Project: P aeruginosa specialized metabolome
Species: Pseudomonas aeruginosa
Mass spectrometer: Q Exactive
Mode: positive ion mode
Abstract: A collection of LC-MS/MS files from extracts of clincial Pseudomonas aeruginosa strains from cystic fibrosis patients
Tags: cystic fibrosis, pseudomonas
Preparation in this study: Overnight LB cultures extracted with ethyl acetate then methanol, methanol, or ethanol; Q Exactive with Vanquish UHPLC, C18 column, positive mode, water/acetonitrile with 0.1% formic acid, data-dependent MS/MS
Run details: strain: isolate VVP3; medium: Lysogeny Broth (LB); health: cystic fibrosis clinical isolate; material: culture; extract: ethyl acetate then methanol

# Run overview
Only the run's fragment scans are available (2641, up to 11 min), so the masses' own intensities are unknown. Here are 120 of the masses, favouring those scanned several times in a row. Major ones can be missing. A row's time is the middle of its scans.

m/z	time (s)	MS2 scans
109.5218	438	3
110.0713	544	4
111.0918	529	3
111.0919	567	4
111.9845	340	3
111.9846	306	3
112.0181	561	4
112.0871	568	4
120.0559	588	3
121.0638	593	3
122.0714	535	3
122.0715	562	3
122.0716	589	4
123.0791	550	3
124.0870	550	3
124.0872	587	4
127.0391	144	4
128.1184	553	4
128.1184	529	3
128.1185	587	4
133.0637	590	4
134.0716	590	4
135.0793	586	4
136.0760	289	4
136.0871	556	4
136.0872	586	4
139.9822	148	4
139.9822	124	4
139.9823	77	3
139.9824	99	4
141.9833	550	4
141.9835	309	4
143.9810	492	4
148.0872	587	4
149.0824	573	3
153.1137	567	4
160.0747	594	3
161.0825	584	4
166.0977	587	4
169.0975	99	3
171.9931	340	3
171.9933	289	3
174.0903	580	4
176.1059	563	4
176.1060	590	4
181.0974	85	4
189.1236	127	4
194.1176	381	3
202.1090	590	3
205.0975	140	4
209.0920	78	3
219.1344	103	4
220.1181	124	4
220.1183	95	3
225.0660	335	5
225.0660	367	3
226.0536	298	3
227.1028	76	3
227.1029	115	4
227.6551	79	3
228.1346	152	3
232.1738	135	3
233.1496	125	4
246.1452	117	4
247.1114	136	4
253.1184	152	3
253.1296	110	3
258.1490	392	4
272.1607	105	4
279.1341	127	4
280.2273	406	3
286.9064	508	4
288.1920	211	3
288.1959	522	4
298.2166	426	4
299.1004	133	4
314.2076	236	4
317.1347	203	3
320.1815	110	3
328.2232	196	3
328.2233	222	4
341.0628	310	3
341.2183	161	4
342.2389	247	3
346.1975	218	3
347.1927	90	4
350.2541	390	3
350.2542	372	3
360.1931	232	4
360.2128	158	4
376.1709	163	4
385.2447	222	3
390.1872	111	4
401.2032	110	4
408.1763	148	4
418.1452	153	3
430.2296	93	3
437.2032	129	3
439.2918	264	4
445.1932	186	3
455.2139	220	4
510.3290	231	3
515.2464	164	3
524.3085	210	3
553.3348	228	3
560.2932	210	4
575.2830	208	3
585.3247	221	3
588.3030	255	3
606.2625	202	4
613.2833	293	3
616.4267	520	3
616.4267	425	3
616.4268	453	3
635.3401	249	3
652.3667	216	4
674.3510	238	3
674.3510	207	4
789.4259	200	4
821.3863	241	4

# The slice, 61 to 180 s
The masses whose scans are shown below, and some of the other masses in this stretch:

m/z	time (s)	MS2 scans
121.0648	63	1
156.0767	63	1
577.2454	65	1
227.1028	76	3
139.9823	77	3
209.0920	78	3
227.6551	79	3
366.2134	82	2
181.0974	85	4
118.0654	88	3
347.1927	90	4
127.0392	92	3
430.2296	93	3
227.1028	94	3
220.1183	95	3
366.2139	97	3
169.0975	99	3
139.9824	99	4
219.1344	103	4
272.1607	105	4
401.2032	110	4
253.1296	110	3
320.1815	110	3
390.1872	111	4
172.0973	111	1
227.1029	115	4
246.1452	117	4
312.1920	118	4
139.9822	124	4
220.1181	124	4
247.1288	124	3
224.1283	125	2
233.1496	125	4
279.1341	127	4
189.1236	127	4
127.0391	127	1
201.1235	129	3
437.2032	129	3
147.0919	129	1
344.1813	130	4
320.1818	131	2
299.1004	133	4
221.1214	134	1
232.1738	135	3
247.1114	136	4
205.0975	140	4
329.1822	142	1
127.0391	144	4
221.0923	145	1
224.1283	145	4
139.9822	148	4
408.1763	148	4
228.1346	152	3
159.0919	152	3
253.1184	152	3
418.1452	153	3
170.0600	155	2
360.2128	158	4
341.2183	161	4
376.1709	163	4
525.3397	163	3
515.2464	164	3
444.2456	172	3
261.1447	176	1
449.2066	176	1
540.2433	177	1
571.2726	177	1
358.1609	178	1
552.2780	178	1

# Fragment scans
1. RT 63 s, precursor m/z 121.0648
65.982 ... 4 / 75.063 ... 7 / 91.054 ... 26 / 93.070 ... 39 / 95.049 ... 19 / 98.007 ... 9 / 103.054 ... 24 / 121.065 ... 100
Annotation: Composition C8H9O+; not identified further. (p = 1.00).
Peak assignments: 91.054 C7H7+ (CH2O lost) | 93.070 C7H9+ (CO lost) | 95.049 C6H7O+ (C2H2 lost) | 103.054 C8H7+ (H2O lost) | 121.065 C8H9O+ precursor

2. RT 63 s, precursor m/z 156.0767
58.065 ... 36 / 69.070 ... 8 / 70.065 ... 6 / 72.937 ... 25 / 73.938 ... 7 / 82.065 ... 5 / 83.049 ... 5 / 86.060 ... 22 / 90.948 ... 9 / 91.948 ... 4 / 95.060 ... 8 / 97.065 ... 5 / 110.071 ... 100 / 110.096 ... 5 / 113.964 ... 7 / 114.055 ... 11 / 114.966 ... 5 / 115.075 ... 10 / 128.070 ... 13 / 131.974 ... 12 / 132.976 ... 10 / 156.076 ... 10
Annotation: Ion C6H10N3O2+, likely [M+H]+ of C6H9N3O2; structure open. (p = 0.93). Likely class: Carboxylic acids and derivatives.
Structure candidates for C6H9N3O2 [M+H]+, most likely first: histidine, NC(Cc1c[nH]cn1)C(=O)O, p=26% | Cc1ncc(N)n1CC(=O)O (in silico), p=5% | 2-(1H-imidazol-2-ylamino)propanoic acid, CC(Nc1ncc[nH]1)C(=O)O, p=3% | something else, p=66%
Peak assignments: 58.065 C3H8N+ (C3H2N2O2 lost) | 69.070 C5H9+ (CHN3O2 lost) | 70.065 C4H8N+ (C2H2N2O2 lost) | 82.065 C5H8N+ (CH2N2O2 lost) | 83.049 C5H7O+ (CH3N3O lost) | 86.060 C4H8NO+ (C2H2N2O lost) | 95.060 C5H7N2+ (CH3NO2 lost) | 110.071 C5H8N3+ (CH2O2 lost) | 114.055 C5H8NO2+ (CH2N2 lost) | 156.076 C6H10N3O2+ precursor

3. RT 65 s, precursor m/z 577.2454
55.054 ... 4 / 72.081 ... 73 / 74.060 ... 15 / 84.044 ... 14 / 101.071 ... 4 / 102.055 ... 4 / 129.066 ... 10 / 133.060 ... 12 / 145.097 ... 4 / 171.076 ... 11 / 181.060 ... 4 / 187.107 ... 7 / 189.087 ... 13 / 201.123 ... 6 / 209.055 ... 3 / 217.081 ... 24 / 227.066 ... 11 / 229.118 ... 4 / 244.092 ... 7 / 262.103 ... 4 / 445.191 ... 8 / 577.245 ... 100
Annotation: Ion C22H37N6O12+, likely [M+H]+ of C22H36N6O12; structure open. (p = 0.91). Likely class: Carboxylic acids and derivatives.
Structure candidates for C22H36N6O12 [M+H]+, most likely first: CC(C)C(NC(=O)C(CC(=O)O)NC(=O)C(N)C(C)O)C(=O)NC(CCC(=O)O)C(=O)NC(CC(N)=O)C(=O)O (in silico), p=10% | something else, p=90%
Peak assignments: 55.054 C4H7+ | 72.081 C4H10N+ | 74.060 C3H8NO+ | 84.044 C4H6NO+ | 101.071 C4H9N2O+ | 102.055 C4H8NO2+ | 129.066 C5H9N2O2+ | 133.060 C4H9N2O3+ | 145.097 C6H13N2O2+ | 171.076 C7H11N2O3+ | 181.060 C8H9N2O3+ | 187.107 C8H15N2O3+ | 189.087 C7H13N2O4+ | 201.123 C9H17N2O3+ | 209.055 C9H9N2O4+ | 217.081 C8H13N2O5+ | 227.066 C9H11N2O5+ | 229.118 C10H17N2O4+ | 244.092 C9H14N3O5+ | 262.103 C9H16N3O6+ | 445.191 C18H29N4O9+ (C4H8N2O3 lost) | 577.245 C22H37N6O12+ precursor

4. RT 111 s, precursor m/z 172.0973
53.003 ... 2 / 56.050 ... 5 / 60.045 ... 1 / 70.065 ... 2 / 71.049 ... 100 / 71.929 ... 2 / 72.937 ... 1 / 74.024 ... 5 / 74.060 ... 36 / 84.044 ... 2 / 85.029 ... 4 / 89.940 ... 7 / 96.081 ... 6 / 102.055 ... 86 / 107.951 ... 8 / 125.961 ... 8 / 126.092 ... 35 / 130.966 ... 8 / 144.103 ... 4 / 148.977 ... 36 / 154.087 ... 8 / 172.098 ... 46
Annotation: Ion C8H14NO3+, likely [M+H]+ of C8H13NO3; structure open. (p = 0.92).
Structure candidates for C8H13NO3 [M+H]+, most likely first: C4-homoserine lactone, CCCC(=O)NC1CCOC1=O, p=47% | CCCC(=O)N1CCC(O)C1=O (in silico), p=6% | CCCC(=O)NC1C(=O)OC1C (in silico), p=4% | N-[(2R)-1,4-dioxobutan-2-yl]butanamide, CCCC(=O)NC(C=O)CC=O, p=4% | something else, p=39%
Peak assignments: 56.050 C3H6N+ (C5H8O3 lost) | 71.049 C4H7O+ (C4H7NO2 lost) | 74.024 C2H4NO2+ (C6H10O lost) | 74.060 C3H8NO+ (C5H6O2 lost) | 96.081 C6H10N+ (C2H4O3 lost) | 102.055 C4H8NO2+ (C4H6O lost) | 126.092 C7H12NO+ (CH2O2 lost) | 154.087 C8H12NO2+ (H2O lost) | 172.098 C8H14NO3+ precursor

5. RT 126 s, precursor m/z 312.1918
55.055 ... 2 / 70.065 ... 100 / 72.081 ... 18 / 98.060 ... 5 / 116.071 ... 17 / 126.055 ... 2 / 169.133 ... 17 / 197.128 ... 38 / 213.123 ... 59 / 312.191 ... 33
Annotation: [M+H]+ of Val-pro-pro (C15H25N3O4); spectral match. CC(C)C(N)C(=O)N1CCCC1C(=O)N1CCCC1C(=O)O.
Peak assignments: 70.065 C4H8N+ pyrrolinium (proline/pyrrolidine immonium) | 72.081 C4H10N+ valine immonium | 116.071 C5H10NO2+ (*N1CCCC1C(=O)O) | 169.133 C9H17N2O+ (*C1CCCN1C(=O)C(N)C(C)C) | 197.128 C10H17N2O2+ (*C(=O)C1CCCN1C(=O)C(N)C(C)C) | 213.123 C10H17N2O3+ (*N1CCCC1C(=O)N1CCCC1C(=O)O) | 312.191 C15H26N3O4+ precursor

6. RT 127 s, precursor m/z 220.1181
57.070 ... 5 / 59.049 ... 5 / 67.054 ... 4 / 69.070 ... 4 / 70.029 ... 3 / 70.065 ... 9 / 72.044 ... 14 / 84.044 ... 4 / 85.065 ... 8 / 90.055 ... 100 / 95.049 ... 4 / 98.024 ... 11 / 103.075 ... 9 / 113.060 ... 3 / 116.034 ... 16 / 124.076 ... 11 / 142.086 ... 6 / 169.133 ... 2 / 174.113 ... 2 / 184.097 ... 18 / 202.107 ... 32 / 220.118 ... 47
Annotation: C9H17NO5, seen as [M+H]+. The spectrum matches pantothenic acid, C(=O)(NCCC(=O)O)C(O)C(C)(C)CO (MSI level 2).
Peak assignments: 57.070 C4H9+ (C5H9NO5 lost) | 59.049 C3H7O+ (C6H11NO4 lost) | 67.054 C5H7+ (C4H11NO5 lost) | 69.070 C5H9+ (C4H9NO5 lost) | 70.029 C3H4NO+ (C6H14O4 lost) | 72.044 C3H6NO+ (C6H12O4 lost) | 85.065 C5H9O+ (C4H9NO4 lost) | 90.055 C3H8NO2+ (C6H10O3 lost) | 95.049 C6H7O+ | 98.024 C4H4NO2+ | 103.075 C5H11O2+ (*C(O)C(C)(C)CO) | 113.060 C6H9O2+ (C3H9NO3 lost) | 116.034 C4H6NO3+ (*C(=O)NCCC(=O)O) | 124.076 C7H10NO+ | 142.086 C7H12NO2+ (C2H6O3 lost) | 174.113 C8H16NO3+ (CH2O2 lost) | 184.097 C9H14NO3+ (2 H2O lost) | 202.107 C9H16NO4+ (H2O lost) | 220.118 C9H18NO5+ precursor

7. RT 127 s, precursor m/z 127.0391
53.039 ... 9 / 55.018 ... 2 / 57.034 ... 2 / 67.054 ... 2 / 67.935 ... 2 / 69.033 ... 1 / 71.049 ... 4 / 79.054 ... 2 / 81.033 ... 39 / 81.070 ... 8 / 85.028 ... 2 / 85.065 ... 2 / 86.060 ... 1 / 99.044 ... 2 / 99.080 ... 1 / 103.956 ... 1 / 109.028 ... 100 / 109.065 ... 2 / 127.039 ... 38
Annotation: Composition C6H7O3+; not identified further. May be an in-source fragment. (p = 1.00).
Peak assignments: 53.039 C4H5+ (C2H2O3 lost) | 71.049 C4H7O+ (C2O2 lost) | 81.033 C5H5O+ (CH2O2 lost) | 109.028 C6H5O2+ (H2O lost) | 127.039 C6H7O3+ precursor

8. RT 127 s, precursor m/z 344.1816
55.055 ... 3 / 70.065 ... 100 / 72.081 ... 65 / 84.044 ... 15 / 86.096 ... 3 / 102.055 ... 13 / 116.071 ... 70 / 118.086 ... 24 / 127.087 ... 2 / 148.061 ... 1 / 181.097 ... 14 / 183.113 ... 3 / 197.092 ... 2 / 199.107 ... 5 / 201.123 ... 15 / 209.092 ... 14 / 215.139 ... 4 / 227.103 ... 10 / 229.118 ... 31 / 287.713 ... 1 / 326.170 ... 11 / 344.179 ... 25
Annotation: Ion C15H26N3O6+, likely [M+H]+ of C15H25N3O6; structure open. (p = 0.98). Likely class: Carboxylic acids and derivatives.
Structure candidates for C15H25N3O6 [M+H]+, most likely first: Val-Glu-Pro, CC(C)C(N)C(=O)NC(CCC(=O)O)C(=O)N1CCCC1C(=O)O, p=38% | Glu-Val-Pro, CC(C)C(NC(=O)C(N)CCC(=O)O)C(=O)N1CCCC1C(=O)O, p=11% | something else, p=51%
Peak assignments: 70.065 C4H8N+ | 72.081 C4H10N+ | 84.044 C4H6NO+ | 102.055 C4H8NO2+ | 116.071 C5H10NO2+ | 118.086 C5H12NO2+ | 181.097 C9H13N2O2+ (C6H13NO4 lost) | 199.107 C9H15N2O3+ (C6H11NO3 lost) | 201.123 C9H17N2O3+ (C6H9NO3 lost) | 209.092 C10H13N2O3+ (C5H13NO3 lost) | 215.139 C10H19N2O3+ (C5H7NO3 lost) | 227.103 C10H15N2O4+ (C5H11NO2 lost) | 229.118 C10H17N2O4+ (C5H9NO2 lost) | 326.170 C15H24N3O5+ (H2O lost) | 344.179 C15H26N3O6+ precursor

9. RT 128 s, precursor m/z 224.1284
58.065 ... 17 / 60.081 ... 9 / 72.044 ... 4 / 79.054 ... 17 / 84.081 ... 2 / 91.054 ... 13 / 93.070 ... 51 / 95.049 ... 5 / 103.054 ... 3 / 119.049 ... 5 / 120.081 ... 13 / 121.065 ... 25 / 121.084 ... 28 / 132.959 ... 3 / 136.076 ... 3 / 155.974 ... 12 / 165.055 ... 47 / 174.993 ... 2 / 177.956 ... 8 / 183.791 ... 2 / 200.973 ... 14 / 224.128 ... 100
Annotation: Composition C12H18NO3+; not identified further. (p = 1.00).
Peak assignments: 58.065 C3H8N+ (C9H10O3 lost) | 60.081 C3H10N+ (C9H8O3 lost) | 72.044 C3H6NO+ (C9H12O2 lost) | 79.054 C6H7+ (C6H11NO3 lost) | 84.081 C5H10N+ (C7H8O3 lost) | 91.054 C7H7+ (C5H11NO3 lost) | 93.070 C7H9+ (C5H9NO3 lost) | 95.049 C6H7O+ (C6H11NO2 lost) | 103.054 C8H7+ (C4H11NO3 lost) | 119.049 C8H7O+ (C4H11NO2 lost) | 120.081 C8H10N+ (C4H8O3 lost) | 121.065 C8H9O+ (C4H9NO2 lost) | 136.076 C8H10NO+ (C4H8O2 lost) | 165.055 C9H9O3+ (C3H9N lost) | 224.128 C12H18NO3+ precursor

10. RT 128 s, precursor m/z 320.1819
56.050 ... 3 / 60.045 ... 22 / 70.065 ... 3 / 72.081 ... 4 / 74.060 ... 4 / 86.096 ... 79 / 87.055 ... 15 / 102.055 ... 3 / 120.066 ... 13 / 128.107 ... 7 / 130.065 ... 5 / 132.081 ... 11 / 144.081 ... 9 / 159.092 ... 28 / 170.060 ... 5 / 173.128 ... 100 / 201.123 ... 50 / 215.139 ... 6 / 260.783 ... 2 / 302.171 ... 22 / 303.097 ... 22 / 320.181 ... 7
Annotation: Ion C13H26N3O6+, likely [M+H]+ of C13H25N3O6; structure open. (p = 0.99).
Peak assignments: 60.045 C2H6NO+ | 74.060 C3H8NO+ | 86.096 C5H12N+ | 87.055 C3H7N2O+ | 120.066 C4H10NO3+ | 128.107 C7H14NO+ (C6H12N2O5 lost) | 130.065 C9H8N+ | 132.081 C9H10N+ | 144.081 C10H10N+ | 159.092 C10H11N2+ | 170.060 C11H8NO+ | 173.128 C8H17N2O2+ (C5H9NO4 lost) | 201.123 C9H17N2O3+ (C4H9NO3 lost) | 215.139 C10H19N2O3+ (C3H7NO3 lost) | 302.171 C13H24N3O5+ (H2O lost) | 320.181 C13H26N3O6+ precursor

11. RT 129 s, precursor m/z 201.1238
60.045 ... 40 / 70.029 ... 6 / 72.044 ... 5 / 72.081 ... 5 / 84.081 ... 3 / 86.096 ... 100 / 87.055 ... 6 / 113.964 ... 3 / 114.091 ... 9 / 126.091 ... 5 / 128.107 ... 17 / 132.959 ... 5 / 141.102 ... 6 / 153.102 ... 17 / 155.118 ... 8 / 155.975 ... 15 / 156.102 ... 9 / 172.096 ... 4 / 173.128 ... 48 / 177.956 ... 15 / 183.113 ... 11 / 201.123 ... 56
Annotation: Composition C9H17N2O3+; not identified further. (p = 1.00).
Peak assignments: 60.045 C2H6NO+ (C7H11NO2 lost) | 70.029 C3H4NO+ (C6H13NO2 lost) | 72.044 C3H6NO+ (C6H11NO2 lost) | 72.081 C4H10N+ (C5H7NO3 lost) | 86.096 C5H12N+ (C4H5NO3 lost) | 87.055 C3H7N2O+ (C6H10O2 lost) | 114.091 C6H12NO+ (C3H5NO2 lost) | 126.091 C7H12NO+ (C2H5NO2 lost) | 128.107 C7H14NO+ (C2H3NO2 lost) | 141.102 C7H13N2O+ (C2H4O2 lost) | 153.102 C8H13N2O+ (CH4O2 lost) | 155.118 C8H15N2O+ (CH2O2 lost) | 156.102 C8H14NO2+ (CH3NO lost) | 173.128 C8H17N2O2+ (CO lost) | 183.113 C9H15N2O2+ (H2O lost) | 201.123 C9H17N2O3+ precursor

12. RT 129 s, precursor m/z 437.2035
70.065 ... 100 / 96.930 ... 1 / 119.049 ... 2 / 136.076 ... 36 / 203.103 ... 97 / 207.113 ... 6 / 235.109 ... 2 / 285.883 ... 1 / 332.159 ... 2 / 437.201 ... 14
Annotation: Ion C20H29N4O7+, likely [M+H]+ of C20H28N4O7; structure open. (p = 1.00).
Structure candidates for C20H28N4O7 [M+H]+, most likely first: CC(NC(=O)C(N)Cc1ccc(O)cc1)C(=O)N1CCCC1C(=O)NC(CO)C(=O)O (in silico), p=10% | CC(N)C(=O)NC(Cc1ccc(O)cc1)C(=O)N1CCCC1C(=O)NC(CO)C(=O)O (in silico), p=6% | something else, p=84%
Peak assignments: 70.065 C4H8N+ | 136.076 C8H10NO+ | 203.103 C8H15N2O4+ | 207.113 C11H15N2O2+ | 437.201 C20H29N4O7+ precursor

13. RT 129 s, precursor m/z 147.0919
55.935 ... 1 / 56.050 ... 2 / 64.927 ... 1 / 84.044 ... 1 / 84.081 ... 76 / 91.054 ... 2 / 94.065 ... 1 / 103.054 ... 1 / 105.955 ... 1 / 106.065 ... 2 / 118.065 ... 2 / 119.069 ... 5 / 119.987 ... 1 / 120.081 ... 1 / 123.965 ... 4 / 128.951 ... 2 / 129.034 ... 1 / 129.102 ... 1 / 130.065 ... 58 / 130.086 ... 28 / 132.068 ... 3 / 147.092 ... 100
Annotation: Ion C9H11N2+, likely [M+H]+ of C9H10N2; structure open.

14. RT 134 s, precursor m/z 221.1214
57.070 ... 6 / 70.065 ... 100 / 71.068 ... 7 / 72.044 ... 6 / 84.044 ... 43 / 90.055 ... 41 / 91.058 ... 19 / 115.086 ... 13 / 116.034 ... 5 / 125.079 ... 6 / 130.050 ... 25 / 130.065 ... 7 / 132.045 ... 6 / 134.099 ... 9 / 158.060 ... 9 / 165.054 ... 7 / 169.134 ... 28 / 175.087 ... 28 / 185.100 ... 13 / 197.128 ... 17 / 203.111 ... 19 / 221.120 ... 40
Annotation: Likely pantothenic acid, CC(C)(CO)C(O)C(=O)NCCC(=O)O (C9H17NO5, [M+H]+). The selected precursor is its M+1 isotope peak. (p = 0.73)

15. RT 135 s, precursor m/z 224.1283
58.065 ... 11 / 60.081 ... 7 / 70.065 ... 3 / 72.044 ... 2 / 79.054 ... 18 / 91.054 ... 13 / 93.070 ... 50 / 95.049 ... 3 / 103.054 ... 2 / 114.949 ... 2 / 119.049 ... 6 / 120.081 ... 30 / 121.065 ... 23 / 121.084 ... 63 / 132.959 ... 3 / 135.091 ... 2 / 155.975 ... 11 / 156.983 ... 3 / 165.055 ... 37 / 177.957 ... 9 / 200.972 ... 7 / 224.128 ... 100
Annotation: Best ion formula, uncertain: C12H18NO3+. (p = 0.82).
Peak assignments: 58.065 C3H8N+ (C9H10O3 lost) | 60.081 C3H10N+ (C9H8O3 lost) | 70.065 C4H8N+ (C8H10O3 lost) | 79.054 C6H7+ (C6H11NO3 lost) | 91.054 C7H7+ (C5H11NO3 lost) | 93.070 C7H9+ (C5H9NO3 lost) | 95.049 C6H7O+ (C6H11NO2 lost) | 119.049 C8H7O+ (C4H11NO2 lost) | 120.081 C8H10N+ (C4H8O3 lost) | 121.065 C8H9O+ (C4H9NO2 lost) | 165.055 C9H9O3+ (C3H9N lost) | 224.128 C12H18NO3+ precursor

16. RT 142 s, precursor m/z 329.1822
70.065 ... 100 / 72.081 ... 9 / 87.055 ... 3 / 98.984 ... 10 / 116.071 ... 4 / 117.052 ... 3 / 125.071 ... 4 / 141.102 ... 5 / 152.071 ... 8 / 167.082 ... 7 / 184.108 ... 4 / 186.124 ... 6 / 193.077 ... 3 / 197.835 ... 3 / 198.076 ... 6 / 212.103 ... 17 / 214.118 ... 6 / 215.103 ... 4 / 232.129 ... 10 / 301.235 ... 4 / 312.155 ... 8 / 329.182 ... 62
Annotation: [M+H]+ of C14H24N4O5; probably Pro-Asn-Val, CC(C)C(NC(=O)C(CC(N)=O)NC(=O)C1CCCN1)C(=O)O or a near isomer. (p = 0.79).
Peak assignments: 70.065 C4H8N+ | 72.081 C4H10N+ | 125.071 C6H9N2O+ | 141.102 C7H13N2O+ (C7H12N2O4 lost) | 152.071 C8H10NO2+ (C6H15N3O3 lost) | 167.082 C8H11N2O2+ (C6H14N2O3 lost) | 186.124 C8H16N3O2+ (C6H9NO3 lost) | 198.076 C9H12NO4+ (C5H13N3O lost) | 212.103 C9H14N3O3+ (C5H11NO2 lost) | 214.118 C9H16N3O3+ (C5H9NO2 lost) | 215.103 C9H15N2O4+ (C5H10N2O lost) | 232.129 C9H18N3O4+ (C5H7NO lost) | 312.155 C14H22N3O5+ (NH3 lost) | 329.182 C14H25N4O5+ precursor

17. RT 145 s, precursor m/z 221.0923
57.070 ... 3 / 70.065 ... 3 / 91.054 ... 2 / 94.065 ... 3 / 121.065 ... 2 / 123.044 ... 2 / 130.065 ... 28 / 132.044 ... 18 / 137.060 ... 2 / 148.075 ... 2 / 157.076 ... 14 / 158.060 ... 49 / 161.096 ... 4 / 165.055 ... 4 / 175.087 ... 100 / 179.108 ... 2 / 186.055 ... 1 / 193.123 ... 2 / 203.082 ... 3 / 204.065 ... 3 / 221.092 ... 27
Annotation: [M+H]+ of C11H12N2O3; best candidate, uncertain: Oxindolylalanine, NC(CC1C(=O)Nc2ccccc21)C(=O)O. (p = 0.64). Likely class: Indoles and derivatives.
Structure candidates for C11H12N2O3 [M+H]+, most likely first: Oxindolylalanine, NC(CC1C(=O)Nc2ccccc21)C(=O)O, p=64% | O=C(O)C1CC2c3ccccc3NOC2N1, p=4% | 2-(3-amino-2-oxo-3,4-dihydro-1H-quinolin-4-yl)acetic acid, NC1C(=O)Nc2ccccc2C1CC(=O)O, p=4% | O=C(O)C1CC2(O)c3ccccc3NC2N1, p=3% | something else, p=25%
Peak assignments: 130.065 C9H8N+ (C2H5NO3 lost) | 132.044 C8H6NO+ (C3H7NO2 lost) | 157.076 C10H9N2+ (CH2O2 + H2O lost) | 158.060 C10H8NO+ (CH5NO2 lost) | 175.087 C10H11N2O+ (CH2O2 lost) | 221.092 C11H13N2O3+ precursor

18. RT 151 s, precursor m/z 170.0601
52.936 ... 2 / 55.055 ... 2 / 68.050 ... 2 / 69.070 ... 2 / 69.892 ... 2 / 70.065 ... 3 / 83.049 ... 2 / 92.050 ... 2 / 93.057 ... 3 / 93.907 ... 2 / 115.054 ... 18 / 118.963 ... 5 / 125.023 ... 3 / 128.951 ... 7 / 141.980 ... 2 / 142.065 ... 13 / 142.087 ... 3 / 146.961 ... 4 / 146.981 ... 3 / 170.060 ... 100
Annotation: Composition C11H8NO+; not identified further.

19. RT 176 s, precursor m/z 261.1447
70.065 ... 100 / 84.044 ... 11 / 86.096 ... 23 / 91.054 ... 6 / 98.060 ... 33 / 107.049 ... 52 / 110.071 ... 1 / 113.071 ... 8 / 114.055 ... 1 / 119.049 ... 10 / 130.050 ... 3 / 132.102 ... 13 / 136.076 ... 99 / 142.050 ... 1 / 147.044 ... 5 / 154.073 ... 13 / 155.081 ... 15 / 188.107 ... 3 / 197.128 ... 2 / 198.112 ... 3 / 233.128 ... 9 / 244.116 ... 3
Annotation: [M+H]+ of C11H20N2O5; a weak lead is gamma-Glutamylleucine, CC(C)CC(NC(=O)CCC(N)C(=O)O)C(=O)O or something close to it. (p = 0.67).
Structure candidates for C11H20N2O5 [M+H]+, most likely first: gamma-Glutamylleucine, CC(C)CC(NC(=O)CCC(N)C(=O)O)C(=O)O, p=22% | gamma-Glu-Ile, CCC(C)C(NC(=O)CCC(N)C(=O)O)C(=O)O, p=5% | something else, p=73%
Peak assignments: 70.065 C4H8N+ (C7H13NO5 lost) | 84.044 C4H6NO+ (C7H15NO4 lost) | 86.096 C5H12N+ (C6H9NO5 lost) | 91.054 C7H7+ | 98.060 C5H8NO+ (C6H13NO4 lost) | 107.049 C7H7O+ | 113.071 C5H9N2O+ (C6H12O4 lost) | 119.049 C8H7O+ | 132.102 C6H14NO2+ (C5H7NO3 lost) | 136.076 C8H10NO+ | 147.044 C9H7O2+ | 154.073 C7H10N2O2+• | 155.081 C7H11N2O2+ (C4H10O3 lost)

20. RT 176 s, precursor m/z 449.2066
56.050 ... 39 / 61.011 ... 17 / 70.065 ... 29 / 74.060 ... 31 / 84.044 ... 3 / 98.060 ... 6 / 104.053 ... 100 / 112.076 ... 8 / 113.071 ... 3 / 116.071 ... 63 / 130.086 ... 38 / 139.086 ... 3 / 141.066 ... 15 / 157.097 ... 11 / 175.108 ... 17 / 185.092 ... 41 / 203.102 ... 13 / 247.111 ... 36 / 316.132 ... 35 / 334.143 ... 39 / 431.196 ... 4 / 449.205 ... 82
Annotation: [M+H]+ of C18H32N4O7S; a weak lead is CSCCC(NC(=O)C(NC(=O)C(N)C(C)O)C(C)O)C(=O)N1CCCC1C(=O)O or something close to it. (p = 0.55). Likely class: Carboxylic acids and derivatives.
Peak assignments: 56.050 C3H6N+ | 61.011 C2H5S+ | 70.065 C4H8N+ | 74.060 C3H8NO+ | 98.060 C5H8NO+ | 104.053 C4H10NS+ | 112.076 C6H10NO+ | 116.071 C5H10NO2+ | 130.086 C6H12NO2+ | 141.066 C6H9N2O2+ | 157.097 C7H13N2O2+ | 175.108 C7H15N2O3+ | 185.092 C8H13N2O3+ | 203.102 C8H15N2O4+ | 247.111 C10H19N2O3S+ | 316.132 C13H22N3O4S+ (C5H11NO3 lost) | 334.143 C13H24N3O5S+ (C5H9NO2 lost) | 449.205 C18H33N4O7S+ precursor

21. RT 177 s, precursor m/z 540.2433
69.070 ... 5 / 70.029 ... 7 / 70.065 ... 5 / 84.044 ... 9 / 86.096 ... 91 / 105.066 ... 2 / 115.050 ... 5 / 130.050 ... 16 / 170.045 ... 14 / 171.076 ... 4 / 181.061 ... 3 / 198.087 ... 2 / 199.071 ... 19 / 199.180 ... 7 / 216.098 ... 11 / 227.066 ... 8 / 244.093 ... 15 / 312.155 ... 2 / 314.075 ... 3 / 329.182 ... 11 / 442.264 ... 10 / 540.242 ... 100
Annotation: Ion C20H39N5O10P+, likely [M+H]+ of C20H38N5O10P; structure open. (p = 0.82).
Peak assignments: 69.070 C5H9+ | 70.029 C3H4NO+ | 70.065 C4H8N+ | 84.044 C4H6NO+ | 86.096 C5H12N+ | 115.050 C4H7N2O2+ | 130.050 C5H8NO3+ | 171.076 C7H11N2O3+ | 199.071 C8H11N2O4+ | 199.180 C11H23N2O+ | 216.098 C8H14N3O4+ | 227.066 C9H11N2O5+ | 244.093 C9H14N3O5+ | 442.264 C20H36N5O6+ (H3PO4 lost) | 540.242 C20H39N5O10P+ precursor

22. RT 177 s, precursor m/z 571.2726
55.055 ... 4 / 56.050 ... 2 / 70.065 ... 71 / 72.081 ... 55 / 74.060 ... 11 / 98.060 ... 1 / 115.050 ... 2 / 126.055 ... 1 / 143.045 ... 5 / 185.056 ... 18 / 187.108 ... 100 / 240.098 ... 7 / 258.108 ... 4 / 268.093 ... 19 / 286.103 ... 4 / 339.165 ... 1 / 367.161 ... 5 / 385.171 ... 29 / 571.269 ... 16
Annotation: Best ion formula, uncertain: C24H39N6O10+. (p = 0.64).
Peak assignments: 70.065 C4H8N+ | 72.081 C4H10N+ | 74.060 C3H8NO+ | 143.045 C5H7N2O3+ | 185.056 C7H9N2O4+ | 187.108 C8H15N2O3+ | 240.098 C10H14N3O4+ | 268.093 C11H14N3O5+ | 385.171 C16H25N4O7+ (C8H14N2O3 lost) | 571.269 C24H39N6O10+ precursor

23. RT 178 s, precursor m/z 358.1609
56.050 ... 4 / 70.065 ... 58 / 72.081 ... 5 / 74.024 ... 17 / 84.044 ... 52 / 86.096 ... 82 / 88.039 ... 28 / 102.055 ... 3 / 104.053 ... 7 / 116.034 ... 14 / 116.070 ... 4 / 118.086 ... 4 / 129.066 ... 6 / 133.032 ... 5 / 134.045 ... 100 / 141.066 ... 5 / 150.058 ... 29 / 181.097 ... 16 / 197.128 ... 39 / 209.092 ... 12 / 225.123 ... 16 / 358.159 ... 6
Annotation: Ion C15H24N3O7+, likely [M+H]+ of C15H23N3O7; structure open. (p = 0.89).
Structure candidates, most likely first: CC(C)CC(NC(=O)C1CCC(=O)N1)C(=O)NC(CC(=O)O)C(=O)O as [M+H]+ (in silico), p=16% | Glu-Leu-Asp, CC(C)CC(NC(=O)C(N)CCC(=O)O)C(=O)NC(CC(=O)O)C(=O)O as [M+H-H2O]+, p=4% | something else, p=80%
Peak assignments: 70.065 C4H8N+ | 72.081 C4H10N+ | 74.024 C2H4NO2+ | 84.044 C4H6NO+ | 86.096 C5H12N+ | 88.039 C3H6NO2+ | 116.034 C4H6NO3+ | 118.086 C5H12NO2+ | 129.066 C5H9N2O2+ | 134.045 C4H8NO4+ | 141.066 C6H9N2O2+ | 181.097 C9H13N2O2+ (C6H11NO5 lost) | 197.128 C10H17N2O2+ (C5H7NO5 lost) | 209.092 C10H13N2O3+ (C5H11NO4 lost) | 225.123 C11H17N2O3+ (C4H7NO4 lost) | 358.159 C15H24N3O7+ precursor

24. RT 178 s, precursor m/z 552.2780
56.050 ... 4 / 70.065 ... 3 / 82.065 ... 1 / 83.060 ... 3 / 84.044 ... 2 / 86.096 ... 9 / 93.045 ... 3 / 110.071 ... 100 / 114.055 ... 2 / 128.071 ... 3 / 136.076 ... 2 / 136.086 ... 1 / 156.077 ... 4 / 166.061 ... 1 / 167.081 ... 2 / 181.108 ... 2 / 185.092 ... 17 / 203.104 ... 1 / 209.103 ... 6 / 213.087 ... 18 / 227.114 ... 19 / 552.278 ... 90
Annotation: Best ion formula, uncertain: C24H38N7O8+. (p = 0.82).
Peak assignments: 86.096 C5H12N+ | 110.071 C5H8N3+ | 185.092 C8H13N2O3+ | 209.103 C9H13N4O2+ | 213.087 C9H13N2O4+ | 227.114 C9H15N4O3+ | 552.278 C24H38N7O8+ precursor

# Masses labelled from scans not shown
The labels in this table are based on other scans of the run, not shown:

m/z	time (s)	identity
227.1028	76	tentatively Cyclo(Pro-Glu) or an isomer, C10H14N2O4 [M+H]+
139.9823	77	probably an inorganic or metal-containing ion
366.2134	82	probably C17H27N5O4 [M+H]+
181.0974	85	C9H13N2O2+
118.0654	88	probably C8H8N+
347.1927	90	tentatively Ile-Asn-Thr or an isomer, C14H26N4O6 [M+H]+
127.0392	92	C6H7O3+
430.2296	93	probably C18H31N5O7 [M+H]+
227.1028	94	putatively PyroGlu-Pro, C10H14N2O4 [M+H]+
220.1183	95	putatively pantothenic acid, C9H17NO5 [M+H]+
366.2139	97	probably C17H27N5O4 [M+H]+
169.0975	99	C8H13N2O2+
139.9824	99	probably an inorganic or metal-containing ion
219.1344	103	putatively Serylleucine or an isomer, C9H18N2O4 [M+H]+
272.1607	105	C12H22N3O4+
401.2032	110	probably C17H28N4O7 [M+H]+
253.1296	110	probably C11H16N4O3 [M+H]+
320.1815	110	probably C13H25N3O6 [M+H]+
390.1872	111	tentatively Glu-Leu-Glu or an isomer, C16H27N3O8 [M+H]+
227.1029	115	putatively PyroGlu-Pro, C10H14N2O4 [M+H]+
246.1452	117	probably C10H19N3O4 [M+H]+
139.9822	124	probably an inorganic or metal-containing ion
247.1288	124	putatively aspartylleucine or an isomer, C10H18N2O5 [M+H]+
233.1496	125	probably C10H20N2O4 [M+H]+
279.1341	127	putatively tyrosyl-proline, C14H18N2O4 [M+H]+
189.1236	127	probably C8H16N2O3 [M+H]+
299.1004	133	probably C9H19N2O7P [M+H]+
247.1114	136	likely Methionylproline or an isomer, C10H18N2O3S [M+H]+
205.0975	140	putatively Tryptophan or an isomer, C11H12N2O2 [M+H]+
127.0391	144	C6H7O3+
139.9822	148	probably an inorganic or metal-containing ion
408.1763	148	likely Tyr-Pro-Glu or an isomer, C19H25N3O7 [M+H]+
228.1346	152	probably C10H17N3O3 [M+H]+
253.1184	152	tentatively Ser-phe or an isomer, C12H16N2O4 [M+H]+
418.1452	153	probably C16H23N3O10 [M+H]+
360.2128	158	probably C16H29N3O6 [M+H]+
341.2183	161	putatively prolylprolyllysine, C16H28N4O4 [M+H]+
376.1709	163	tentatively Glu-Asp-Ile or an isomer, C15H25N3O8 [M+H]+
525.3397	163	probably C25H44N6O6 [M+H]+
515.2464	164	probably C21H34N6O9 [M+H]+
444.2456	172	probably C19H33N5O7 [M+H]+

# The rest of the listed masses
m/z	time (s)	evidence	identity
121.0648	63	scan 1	C8H9O+
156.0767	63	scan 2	probably C6H9N3O2 [M+H]+
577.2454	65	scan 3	probably C22H36N6O12 [M+H]+
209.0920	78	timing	probably [M+H-H2O]+ of the molecule that gives 227.1028 (tentatively Cyclo(Pro-Glu) or an isomer)
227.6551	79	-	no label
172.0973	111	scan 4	probably C8H13NO3 [M+H]+
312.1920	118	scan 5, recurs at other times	putatively Val-pro-pro, C15H25N3O4 [M+H]+ (perhaps background, or a peak's tail)
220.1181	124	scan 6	putatively pantothenic acid, C9H17NO5 [M+H]+
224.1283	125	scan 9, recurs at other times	C12H18NO3+ (perhaps background, or a peak's tail)
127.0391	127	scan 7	C6H7O3+
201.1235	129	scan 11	C9H17N2O3+
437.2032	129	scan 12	probably C20H28N4O7 [M+H]+
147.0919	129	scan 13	probably C9H10N2 [M+H]+
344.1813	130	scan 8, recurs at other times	probably C15H25N3O6 [M+H]+ (perhaps background, or a peak's tail)
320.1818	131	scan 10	probably C13H25N3O6 [M+H]+
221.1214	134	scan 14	perhaps an isotope peak of C9H18NO5+
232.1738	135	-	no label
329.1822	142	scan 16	likely Pro-Asn-Val or an isomer, C14H24N4O5 [M+H]+
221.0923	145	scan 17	tentatively Oxindolylalanine, C11H12N2O3 [M+H]+
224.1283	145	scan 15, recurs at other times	tentatively C12H18NO3+ (perhaps background, or a peak's tail)
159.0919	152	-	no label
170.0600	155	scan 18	probably C11H8NO+
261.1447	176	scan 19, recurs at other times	tentatively gamma-Glutamylleucine or an isomer, C11H20N2O5 [M+H]+ (perhaps background, or a peak's tail)
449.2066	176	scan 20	tentatively CSCCC(NC(=O)C(NC(=O)C(N)C(C)O)C(C)O)C(=O)N1CCCC1C(=O)O or an isomer, C18H32N4O7S [M+H]+
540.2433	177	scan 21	probably C20H38N5O10P [M+H]+
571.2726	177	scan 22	tentatively C24H39N6O10+
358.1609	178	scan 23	probably C15H23N3O7 [M+H]+
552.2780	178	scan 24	tentatively C24H38N7O8+

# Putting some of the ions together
- At 76 s, 2 masses probably come from one molecule, tentatively Cyclo(Pro-Glu) or an isomer (C10H14N2O4): 227.1028 [M+H]+ and 209.0920 [M+H-H2O]+.